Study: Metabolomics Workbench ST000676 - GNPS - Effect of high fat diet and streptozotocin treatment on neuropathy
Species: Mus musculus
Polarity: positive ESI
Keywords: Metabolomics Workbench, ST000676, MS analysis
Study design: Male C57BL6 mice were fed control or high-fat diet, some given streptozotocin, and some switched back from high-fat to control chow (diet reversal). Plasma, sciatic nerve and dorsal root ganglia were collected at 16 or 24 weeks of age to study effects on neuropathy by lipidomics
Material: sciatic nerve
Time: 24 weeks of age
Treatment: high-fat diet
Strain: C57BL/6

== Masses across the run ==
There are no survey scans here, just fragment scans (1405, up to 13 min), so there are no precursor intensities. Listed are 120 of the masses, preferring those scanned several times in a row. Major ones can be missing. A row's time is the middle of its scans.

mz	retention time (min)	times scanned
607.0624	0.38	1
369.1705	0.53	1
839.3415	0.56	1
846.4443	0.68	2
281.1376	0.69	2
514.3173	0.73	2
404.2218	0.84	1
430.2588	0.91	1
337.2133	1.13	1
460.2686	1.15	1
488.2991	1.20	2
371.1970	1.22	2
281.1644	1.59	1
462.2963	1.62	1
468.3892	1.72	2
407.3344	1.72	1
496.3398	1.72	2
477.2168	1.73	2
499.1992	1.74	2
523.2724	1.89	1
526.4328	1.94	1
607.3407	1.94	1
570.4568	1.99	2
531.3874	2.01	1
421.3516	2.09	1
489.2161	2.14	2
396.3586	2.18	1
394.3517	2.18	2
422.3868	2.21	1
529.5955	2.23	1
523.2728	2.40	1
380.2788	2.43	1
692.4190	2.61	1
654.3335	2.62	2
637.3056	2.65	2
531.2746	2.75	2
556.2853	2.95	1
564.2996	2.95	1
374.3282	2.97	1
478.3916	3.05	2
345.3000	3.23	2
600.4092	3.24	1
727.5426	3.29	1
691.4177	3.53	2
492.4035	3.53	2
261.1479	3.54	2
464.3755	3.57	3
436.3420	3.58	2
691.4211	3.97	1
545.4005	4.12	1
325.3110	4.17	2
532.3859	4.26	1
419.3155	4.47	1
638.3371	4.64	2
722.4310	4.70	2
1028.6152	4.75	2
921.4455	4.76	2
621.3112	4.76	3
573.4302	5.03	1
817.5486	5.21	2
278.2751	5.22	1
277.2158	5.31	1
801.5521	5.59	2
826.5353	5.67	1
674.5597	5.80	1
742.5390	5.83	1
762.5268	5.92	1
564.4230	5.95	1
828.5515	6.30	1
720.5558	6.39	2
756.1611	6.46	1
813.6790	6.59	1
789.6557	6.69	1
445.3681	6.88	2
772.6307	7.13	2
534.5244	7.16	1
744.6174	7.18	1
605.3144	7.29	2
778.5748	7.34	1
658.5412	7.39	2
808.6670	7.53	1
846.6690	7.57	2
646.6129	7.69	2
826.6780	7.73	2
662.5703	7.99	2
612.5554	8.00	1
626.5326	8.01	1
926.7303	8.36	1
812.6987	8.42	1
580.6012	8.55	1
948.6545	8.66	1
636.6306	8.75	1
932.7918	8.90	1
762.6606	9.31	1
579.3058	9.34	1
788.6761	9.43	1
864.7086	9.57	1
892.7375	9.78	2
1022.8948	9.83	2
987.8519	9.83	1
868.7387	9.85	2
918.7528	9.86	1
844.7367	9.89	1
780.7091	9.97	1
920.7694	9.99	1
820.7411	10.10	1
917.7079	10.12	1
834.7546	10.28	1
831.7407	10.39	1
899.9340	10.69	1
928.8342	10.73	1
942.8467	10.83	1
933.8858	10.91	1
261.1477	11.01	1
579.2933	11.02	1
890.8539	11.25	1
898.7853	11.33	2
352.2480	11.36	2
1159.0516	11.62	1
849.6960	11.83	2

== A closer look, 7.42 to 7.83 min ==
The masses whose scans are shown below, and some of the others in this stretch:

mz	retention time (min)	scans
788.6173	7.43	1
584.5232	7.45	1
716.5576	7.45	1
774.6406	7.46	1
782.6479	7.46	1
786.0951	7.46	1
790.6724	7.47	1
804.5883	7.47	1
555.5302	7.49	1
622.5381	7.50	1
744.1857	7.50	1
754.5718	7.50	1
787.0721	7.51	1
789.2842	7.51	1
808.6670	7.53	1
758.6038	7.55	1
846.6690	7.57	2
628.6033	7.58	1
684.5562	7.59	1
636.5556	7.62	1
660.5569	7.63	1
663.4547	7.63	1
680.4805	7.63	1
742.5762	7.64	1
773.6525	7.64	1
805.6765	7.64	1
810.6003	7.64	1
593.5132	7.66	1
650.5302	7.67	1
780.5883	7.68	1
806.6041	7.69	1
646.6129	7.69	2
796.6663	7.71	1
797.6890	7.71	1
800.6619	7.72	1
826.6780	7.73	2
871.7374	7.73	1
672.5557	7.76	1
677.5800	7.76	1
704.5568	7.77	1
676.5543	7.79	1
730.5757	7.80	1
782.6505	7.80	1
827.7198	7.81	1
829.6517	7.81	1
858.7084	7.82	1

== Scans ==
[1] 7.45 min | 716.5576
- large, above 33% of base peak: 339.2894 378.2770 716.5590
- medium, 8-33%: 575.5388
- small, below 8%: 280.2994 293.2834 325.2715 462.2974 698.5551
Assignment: Likely formula C40H78NO7P ([M+H]+, ion C40H79NO7P+). Confidence 1.00. Likely class: Glycerophospholipids.
Peak assignments: m/z 716.5590 C40H79NO7P+ precursor | m/z 575.5388 C38H71O3+ (C2H8NO4P lost) | m/z 462.2974 C23H45NO6P+ | m/z 339.2894 C21H39O3+ | m/z 293.2834 C20H37O+

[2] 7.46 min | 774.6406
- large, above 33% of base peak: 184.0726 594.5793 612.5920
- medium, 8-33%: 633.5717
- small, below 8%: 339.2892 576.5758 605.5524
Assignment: Level 3: PC O-36:1 | C44H88NO7P | [M+H]+.
Peak assignments: m/z 612.5920 C38H78NO4+ (C6H11O3P lost) | m/z 594.5793 C38H76NO3+ (C6H13O4P lost) | m/z 184.0726 C5H15NO4P+

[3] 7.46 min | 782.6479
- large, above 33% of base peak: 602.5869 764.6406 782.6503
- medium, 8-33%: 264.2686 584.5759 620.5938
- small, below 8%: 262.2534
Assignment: Likely formula C46H87NO8 ([M+H]+, ion C46H88NO8+). Confidence 0.97. Likely class: Sphingolipids.
Peak assignments: m/z 782.6503 C46H88NO8+ precursor | m/z 764.6406 C46H86NO7+ (H2O lost) | m/z 620.5938 C40H78NO3+ (C6H10O5 lost) | m/z 602.5869 C40H76NO2+ (C6H12O6 lost) | m/z 584.5759 C40H74NO+ (C6H14O7 lost) | m/z 264.2686 C18H34N+ | m/z 262.2534 C18H32N+

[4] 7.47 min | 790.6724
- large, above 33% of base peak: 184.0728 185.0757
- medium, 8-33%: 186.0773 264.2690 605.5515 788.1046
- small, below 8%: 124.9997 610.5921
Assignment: [M+H]+ of PC O-37:0, C45H92NO7P (rule-based lipid annotation).
Peak assignments: m/z 610.5921 C42H76NO+ | m/z 264.2690 C18H34N+ | m/z 184.0728 C5H15NO4P+ | m/z 124.9997 C2H6O4P+

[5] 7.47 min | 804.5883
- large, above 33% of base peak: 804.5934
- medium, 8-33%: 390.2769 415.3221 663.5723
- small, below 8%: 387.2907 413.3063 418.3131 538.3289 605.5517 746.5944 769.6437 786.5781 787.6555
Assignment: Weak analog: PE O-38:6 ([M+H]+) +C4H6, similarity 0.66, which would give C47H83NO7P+.

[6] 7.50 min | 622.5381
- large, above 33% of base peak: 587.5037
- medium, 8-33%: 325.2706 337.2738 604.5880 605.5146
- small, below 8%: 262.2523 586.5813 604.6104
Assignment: Fragments are those of a diacylglycerol. Mass fits DG 17:1_18:2, C38H68O5, as [M+NH4]+.
Peak assignments: m/z 605.5146 C38H69O5+ (NH3 lost) | m/z 587.5037 C38H67O4+ (H2O + NH3 lost) | m/z 337.2738 C21H37O3+

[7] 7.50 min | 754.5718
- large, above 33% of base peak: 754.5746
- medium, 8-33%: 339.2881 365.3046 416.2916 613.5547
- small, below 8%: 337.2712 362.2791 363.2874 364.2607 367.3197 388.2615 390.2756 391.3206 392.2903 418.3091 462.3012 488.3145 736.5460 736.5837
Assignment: [M+H]+ of PE O-38:4, C43H80NO7P. Confidence 0.99.
Peak assignments: m/z 754.5746 C43H81NO7P+ precursor | m/z 613.5547 C41H73O3+ (C2H8NO4P lost) | m/z 488.3145 C25H47NO6P+ | m/z 418.3091 C22H45NO4P+ | m/z 416.2916 C22H43NO4P+ | m/z 392.2903 C20H43NO4P+ | m/z 391.3206 C25H43O3+ | m/z 367.3197 C23H43O3+ | m/z 365.3046 C23H41O3+ | m/z 363.2874 C23H39O3+ | m/z 362.2791 C19H41NO3P+ | m/z 339.2881 C21H39O3+ | m/z 337.2712 C21H37O3+

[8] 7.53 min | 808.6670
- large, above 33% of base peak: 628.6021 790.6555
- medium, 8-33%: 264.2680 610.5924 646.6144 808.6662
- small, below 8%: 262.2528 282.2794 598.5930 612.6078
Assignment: Likely formula C48H89NO8 ([M+H]+, ion C48H90NO8+). Confidence 0.99. Likely class: Sphingolipids.
Peak assignments: m/z 808.6662 C48H90NO8+ precursor | m/z 790.6555 C48H88NO7+ (H2O lost) | m/z 646.6144 C42H80NO3+ (C6H10O5 lost) | m/z 628.6021 C42H78NO2+ (C6H12O6 lost) | m/z 612.6078 C42H78NO+ (C6H12O7 lost) | m/z 610.5924 C42H76NO+ (C6H14O7 lost) | m/z 598.5930 C41H76NO+ | m/z 282.2794 C18H36NO+ | m/z 264.2680 C18H34N+ | m/z 262.2528 C18H32N+

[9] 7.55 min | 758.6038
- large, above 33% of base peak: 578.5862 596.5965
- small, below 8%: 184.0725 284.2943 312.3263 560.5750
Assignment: Ranked ion formulas (unconfirmed): C43H85NO7P+, score 0.80. Top candidate: [M+H]+ of C43H84NO7P. If C43H85NO7P+: fragments: 596.5965 C38H78NO3+, 578.5862 C38H76NO2+, 284.2943 C18H38NO+.

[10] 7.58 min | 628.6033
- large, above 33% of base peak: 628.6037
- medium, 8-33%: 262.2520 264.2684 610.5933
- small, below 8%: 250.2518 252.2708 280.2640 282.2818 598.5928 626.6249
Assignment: Ion formula C42H78NO2+; adduct and structure open. Confidence 0.99. Likely class: Sphingolipids.
Peak assignments: m/z 628.6037 C42H78NO2+ precursor | m/z 610.5933 C42H76NO+ (H2O lost) | m/z 598.5928 C41H76NO+ (CH2O lost) | m/z 280.2640 C18H34NO+ | m/z 264.2684 C18H34N+ | m/z 262.2520 C18H32N+ | m/z 250.2518 C17H32N+

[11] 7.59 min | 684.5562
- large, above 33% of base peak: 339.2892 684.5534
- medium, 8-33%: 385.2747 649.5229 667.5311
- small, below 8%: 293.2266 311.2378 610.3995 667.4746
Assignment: Tentative composition C43H74NO5+. This scan alone may not settle the call. Confidence 0.73.
Peak assignments: m/z 684.5534 C43H74NO5+ precursor | m/z 667.5311 C43H71O5+ (NH3 lost) | m/z 339.2892 C21H39O3+ | m/z 293.2266 C22H29+

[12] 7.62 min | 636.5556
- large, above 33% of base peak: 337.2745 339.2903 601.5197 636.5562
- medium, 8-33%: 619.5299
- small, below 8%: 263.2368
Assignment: Ion formula C39H74NO5+; adduct and structure open. Confidence 1.00. Likely class: Glycerolipids.
Peak assignments: m/z 636.5562 C39H74NO5+ precursor | m/z 619.5299 C39H71O5+ (NH3 lost) | m/z 601.5197 C39H69O4+ (H2O + NH3 lost) | m/z 339.2903 C24H37N+•

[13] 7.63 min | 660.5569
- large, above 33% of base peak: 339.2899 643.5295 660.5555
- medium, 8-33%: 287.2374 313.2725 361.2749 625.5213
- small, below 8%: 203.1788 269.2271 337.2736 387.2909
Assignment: Level 3: DG 38:5 | C41H70O5 | [M+NH4]+. Only the total of carbons and double bonds is known.
Peak assignments: m/z 660.5555 C41H74NO5+ precursor | m/z 643.5295 C41H71O5+ (NH3 lost) | m/z 361.2749 C26H35N+• | m/z 339.2899 C21H39O3+ | m/z 337.2736 C21H37O3+ | m/z 313.2725 C19H37O3+ | m/z 287.2374 C20H31O+ | m/z 269.2271 C20H29+ | m/z 203.1788 C15H23+

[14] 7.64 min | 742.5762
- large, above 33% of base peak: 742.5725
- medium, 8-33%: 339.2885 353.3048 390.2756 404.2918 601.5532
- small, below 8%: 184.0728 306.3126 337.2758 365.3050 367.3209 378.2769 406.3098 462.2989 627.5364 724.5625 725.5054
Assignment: Likely formula C42H80NO7P ([M+H]+, ion C42H81NO7P+). Confidence 0.98. Likely class: Glycerophospholipids.
Peak assignments: m/z 742.5725 C42H81NO7P+ precursor | m/z 724.5625 C42H79NO6P+ (H2O lost) | m/z 601.5532 C40H73O3+ (C2H8NO4P lost) | m/z 462.2989 C23H45NO6P+ | m/z 367.3209 C23H43O3+ | m/z 365.3050 C23H41O3+ | m/z 353.3048 C22H41O3+ | m/z 339.2885 C21H39O3+ | m/z 184.0728 C5H15NO4P+

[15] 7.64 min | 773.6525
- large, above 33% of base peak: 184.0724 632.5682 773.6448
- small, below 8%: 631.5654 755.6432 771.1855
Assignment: [M+H]+ of SM 39:1;O2, C44H89N2O6P (rule-based lipid annotation).
Peak assignments: m/z 773.6448 C44H90N2O6P+ precursor | m/z 755.6432 C44H88N2O5P+ (H2O lost) | m/z 184.0724 C5H15NO4P+

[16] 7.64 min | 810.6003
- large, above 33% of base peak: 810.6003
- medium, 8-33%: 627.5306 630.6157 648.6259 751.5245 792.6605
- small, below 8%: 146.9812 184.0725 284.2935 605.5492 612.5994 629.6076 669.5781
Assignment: Tentatively the lipid PC 36:1 (C44H86NO8P, [M+Na]+). Another ion of the same compound would help confirm this. Confidence 0.56.
Peak assignments: m/z 810.6003 C44H86NNaO8P+ precursor | m/z 751.5245 C41H77NaO8P+ (C3H9N lost) | m/z 669.5781 C42H78NaO4+ (C2H8NO4P lost) | m/z 146.9812 C2H5NaO4P+

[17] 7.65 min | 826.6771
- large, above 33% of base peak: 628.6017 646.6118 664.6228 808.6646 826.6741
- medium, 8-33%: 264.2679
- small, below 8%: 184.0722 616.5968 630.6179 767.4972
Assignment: Likely formula C48H91NO9 ([M+H]+, ion C48H92NO9+). Confidence 0.99.
Peak assignments: m/z 826.6741 C48H92NO9+ precursor | m/z 808.6646 C48H90NO8+ (H2O lost) | m/z 664.6228 C42H82NO4+ (C6H10O5 lost) | m/z 646.6118 C42H80NO3+ (C6H12O6 lost) | m/z 630.6179 C42H80NO2+ (C6H12O7 lost) | m/z 628.6017 C42H78NO2+ (C6H14O7 lost) | m/z 264.2679 C18H34N+

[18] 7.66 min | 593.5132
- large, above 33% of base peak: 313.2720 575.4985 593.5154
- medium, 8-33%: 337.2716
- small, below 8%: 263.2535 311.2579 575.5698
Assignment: Likely formula C37H68O5 ([M+H]+, ion C37H69O5+). Confidence 0.99. Likely class: Glycerolipids.
Peak assignments: m/z 593.5154 C37H69O5+ precursor | m/z 575.4985 C37H67O4+ (H2O lost) | m/z 337.2716 C21H37O3+ | m/z 313.2720 C19H37O3+ | m/z 311.2579 C19H35O3+

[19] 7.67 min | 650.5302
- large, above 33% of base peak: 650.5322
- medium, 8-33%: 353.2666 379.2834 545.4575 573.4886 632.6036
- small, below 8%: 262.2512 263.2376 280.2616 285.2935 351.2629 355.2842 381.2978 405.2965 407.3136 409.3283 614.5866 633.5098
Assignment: Tentative composition C39H72NO6+. Confidence 0.61.
Peak assignments: m/z 650.5322 C39H72NO6+ precursor | m/z 633.5098 C39H69O6+ (NH3 lost) | m/z 573.4886 C37H65O4+ (C2H7NO2 lost) | m/z 409.3283 C25H45O4+ | m/z 407.3136 C25H43O4+ | m/z 405.2965 C25H41O4+ | m/z 381.2978 C23H41O4+ | m/z 379.2834 C23H39O4+ | m/z 355.2842 C21H39O4+ | m/z 353.2666 C21H37O4+ | m/z 280.2616 C18H34NO+ | m/z 263.2376 C18H31O+ | m/z 262.2512 C18H32N+

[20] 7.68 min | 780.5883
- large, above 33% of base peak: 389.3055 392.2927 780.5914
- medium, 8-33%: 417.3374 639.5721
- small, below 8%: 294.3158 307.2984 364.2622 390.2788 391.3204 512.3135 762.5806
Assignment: Likely formula C45H82NO7P ([M+H]+, ion C45H83NO7P+). Confidence 0.99. Likely class: Glycerophospholipids.
Peak assignments: m/z 780.5914 C45H83NO7P+ precursor | m/z 762.5806 C45H81NO6P+ (H2O lost) | m/z 639.5721 C43H75O3+ (C2H8NO4P lost) | m/z 512.3135 C27H47NO6P+ | m/z 391.3204 C25H43O3+ | m/z 389.3055 C25H41O3+ | m/z 364.2622 C25H34NO+

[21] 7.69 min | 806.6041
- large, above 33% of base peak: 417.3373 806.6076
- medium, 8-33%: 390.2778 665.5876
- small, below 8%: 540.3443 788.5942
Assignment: Likely formula C47H84NO7P ([M+H]+, ion C47H85NO7P+). Confidence 0.99. Likely class: Glycerophospholipids.
Peak assignments: m/z 806.6076 C47H85NO7P+ precursor | m/z 788.5942 C47H83NO6P+ (H2O lost) | m/z 665.5876 C45H77O3+ (C2H8NO4P lost) | m/z 540.3443 C29H51NO6P+

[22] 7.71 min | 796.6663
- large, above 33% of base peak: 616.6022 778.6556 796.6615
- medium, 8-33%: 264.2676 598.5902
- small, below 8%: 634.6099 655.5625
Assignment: Likely formula C47H89NO8 ([M+H]+, ion C47H90NO8+). Confidence 1.00. Likely class: Sphingolipids.
Peak assignments: m/z 796.6615 C47H90NO8+ precursor | m/z 778.6556 C47H88NO7+ (H2O lost) | m/z 634.6099 C41H80NO3+ (C6H10O5 lost) | m/z 616.6022 C41H78NO2+ (C6H12O6 lost) | m/z 598.5902 C41H76NO+ (C6H14O7 lost) | m/z 264.2676 C18H34N+

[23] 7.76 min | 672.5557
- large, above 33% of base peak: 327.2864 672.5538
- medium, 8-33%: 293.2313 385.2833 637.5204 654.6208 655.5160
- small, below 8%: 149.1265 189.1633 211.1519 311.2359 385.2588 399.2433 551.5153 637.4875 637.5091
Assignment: Tentative composition C42H74NO5+.
Peak assignments: m/z 672.5538 C42H74NO5+ precursor | m/z 637.5204 C42H69O4+ (H2O + NH3 lost) | m/z 551.5153 C39H67O+ (C3H7NO4 lost) | m/z 327.2864 C20H39O3+ | m/z 311.2359 C22H31O+ | m/z 293.2313 C15H33O5+ | m/z 189.1633 C14H21+

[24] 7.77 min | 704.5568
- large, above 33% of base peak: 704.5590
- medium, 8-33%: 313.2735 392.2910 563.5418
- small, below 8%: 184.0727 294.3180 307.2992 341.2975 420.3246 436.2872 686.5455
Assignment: Ion formula C39H79NO7P+; adduct and structure open. Confidence 1.00. Likely class: Glycerophospholipids.
Peak assignments: m/z 704.5590 C39H79NO7P+ precursor | m/z 686.5455 C39H77NO6P+ (H2O lost) | m/z 420.3246 C22H47NO4P+ | m/z 392.2910 C20H43NO4P+ | m/z 313.2735 C19H37O3+ | m/z 307.2992 C21H39O+ | m/z 184.0727 C5H15NO4P+

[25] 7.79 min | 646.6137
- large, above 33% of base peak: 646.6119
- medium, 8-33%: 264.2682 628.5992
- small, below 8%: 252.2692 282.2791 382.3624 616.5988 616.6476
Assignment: Level 3: Cer 18:1;O2/24:2 | C42H79NO3 | [M+H]+.
Peak assignments: m/z 646.6119 C42H80NO3+ precursor | m/z 628.5992 C42H78NO2+ (H2O lost) | m/z 616.5988 C41H78NO2+ (CH2O lost) | m/z 282.2791 C18H36NO+ | m/z 264.2682 C18H34N+ | m/z 252.2692 C17H34N+

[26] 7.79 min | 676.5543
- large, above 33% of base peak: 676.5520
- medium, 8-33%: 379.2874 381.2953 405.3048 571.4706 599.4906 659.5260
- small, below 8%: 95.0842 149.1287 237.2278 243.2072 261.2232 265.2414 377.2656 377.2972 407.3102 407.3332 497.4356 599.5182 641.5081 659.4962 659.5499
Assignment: Ion formula C41H74NO6+; adduct and structure open. Confidence 0.97. Likely class: Glycerolipids.
Peak assignments: m/z 676.5520 C41H74NO6+ precursor | m/z 659.5499 C41H73NO5+• | m/z 659.5260 C41H71O6+ (NH3 lost) | m/z 641.5081 C41H69O5+ (H2O + NH3 lost) | m/z 599.4906 C38H65NO4+• | m/z 571.4706 C37H63O4+ (C4H11NO2 lost) | m/z 497.4356 C34H57O2+ (C7H17NO4 lost) | m/z 407.3332 C22H47O6+ | m/z 377.2656 C23H37O4+

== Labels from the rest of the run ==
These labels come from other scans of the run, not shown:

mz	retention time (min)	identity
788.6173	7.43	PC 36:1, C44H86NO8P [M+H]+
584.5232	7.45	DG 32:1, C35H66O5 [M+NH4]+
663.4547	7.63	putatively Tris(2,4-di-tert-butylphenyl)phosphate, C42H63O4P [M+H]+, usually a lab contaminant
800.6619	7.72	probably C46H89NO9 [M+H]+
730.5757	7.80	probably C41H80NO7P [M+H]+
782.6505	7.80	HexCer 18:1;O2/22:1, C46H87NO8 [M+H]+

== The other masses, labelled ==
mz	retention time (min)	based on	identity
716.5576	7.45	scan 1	probably C40H78NO7P [M+H]+
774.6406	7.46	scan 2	PC O-36:1, C44H88NO7P [M+H]+
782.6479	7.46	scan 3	probably C46H87NO8 [M+H]+
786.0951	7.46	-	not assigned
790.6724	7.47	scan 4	PC O-37:0, C45H92NO7P [M+H]+
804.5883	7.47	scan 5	not assigned
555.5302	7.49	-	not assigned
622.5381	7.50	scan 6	DG 17:1_18:2, C38H68O5 [M+NH4]+
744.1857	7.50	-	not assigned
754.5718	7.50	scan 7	PE O-38:4, C43H80NO7P [M+H]+
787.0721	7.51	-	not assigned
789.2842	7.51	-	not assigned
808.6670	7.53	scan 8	probably C48H89NO8 [M+H]+
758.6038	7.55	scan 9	not assigned
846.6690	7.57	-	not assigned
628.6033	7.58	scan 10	C42H78NO2+
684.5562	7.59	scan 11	tentatively C43H74NO5+
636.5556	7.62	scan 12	C39H74NO5+
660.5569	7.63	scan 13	DG 38:5, C41H70O5 [M+NH4]+
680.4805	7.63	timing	probably [M+NH4]+ of the molecule that gives 663.4547 (putatively Tris(2,4-di-tert-butylphenyl)phosphate), usually a lab contaminant
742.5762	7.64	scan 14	probably C42H80NO7P [M+H]+
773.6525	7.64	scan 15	SM 39:1;O2, C44H89N2O6P [M+H]+
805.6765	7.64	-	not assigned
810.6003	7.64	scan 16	tentatively PC 36:1, C44H86NO8P [M+Na]+
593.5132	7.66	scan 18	probably C37H68O5 [M+H]+
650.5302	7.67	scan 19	tentatively C39H72NO6+
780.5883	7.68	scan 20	probably C45H82NO7P [M+H]+
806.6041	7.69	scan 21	probably C47H84NO7P [M+H]+
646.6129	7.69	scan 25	Cer 18:1;O2/24:2, C42H79NO3 [M+H]+
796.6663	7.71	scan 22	probably C47H89NO8 [M+H]+
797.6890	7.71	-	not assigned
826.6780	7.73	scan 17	probably C48H91NO9 [M+H]+
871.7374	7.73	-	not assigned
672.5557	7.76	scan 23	tentatively C42H74NO5+
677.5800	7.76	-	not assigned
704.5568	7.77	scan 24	C39H79NO7P+
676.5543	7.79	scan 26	C41H74NO6+
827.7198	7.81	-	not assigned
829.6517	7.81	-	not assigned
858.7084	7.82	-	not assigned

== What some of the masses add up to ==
- At 7.63 min, 2 masses probably come from one molecule, putatively Tris(2,4-di-tert-butylphenyl)phosphate (C42H63O4P), usually a lab contaminant: 663.4547 [M+H]+ and 680.4805 [M+NH4]+.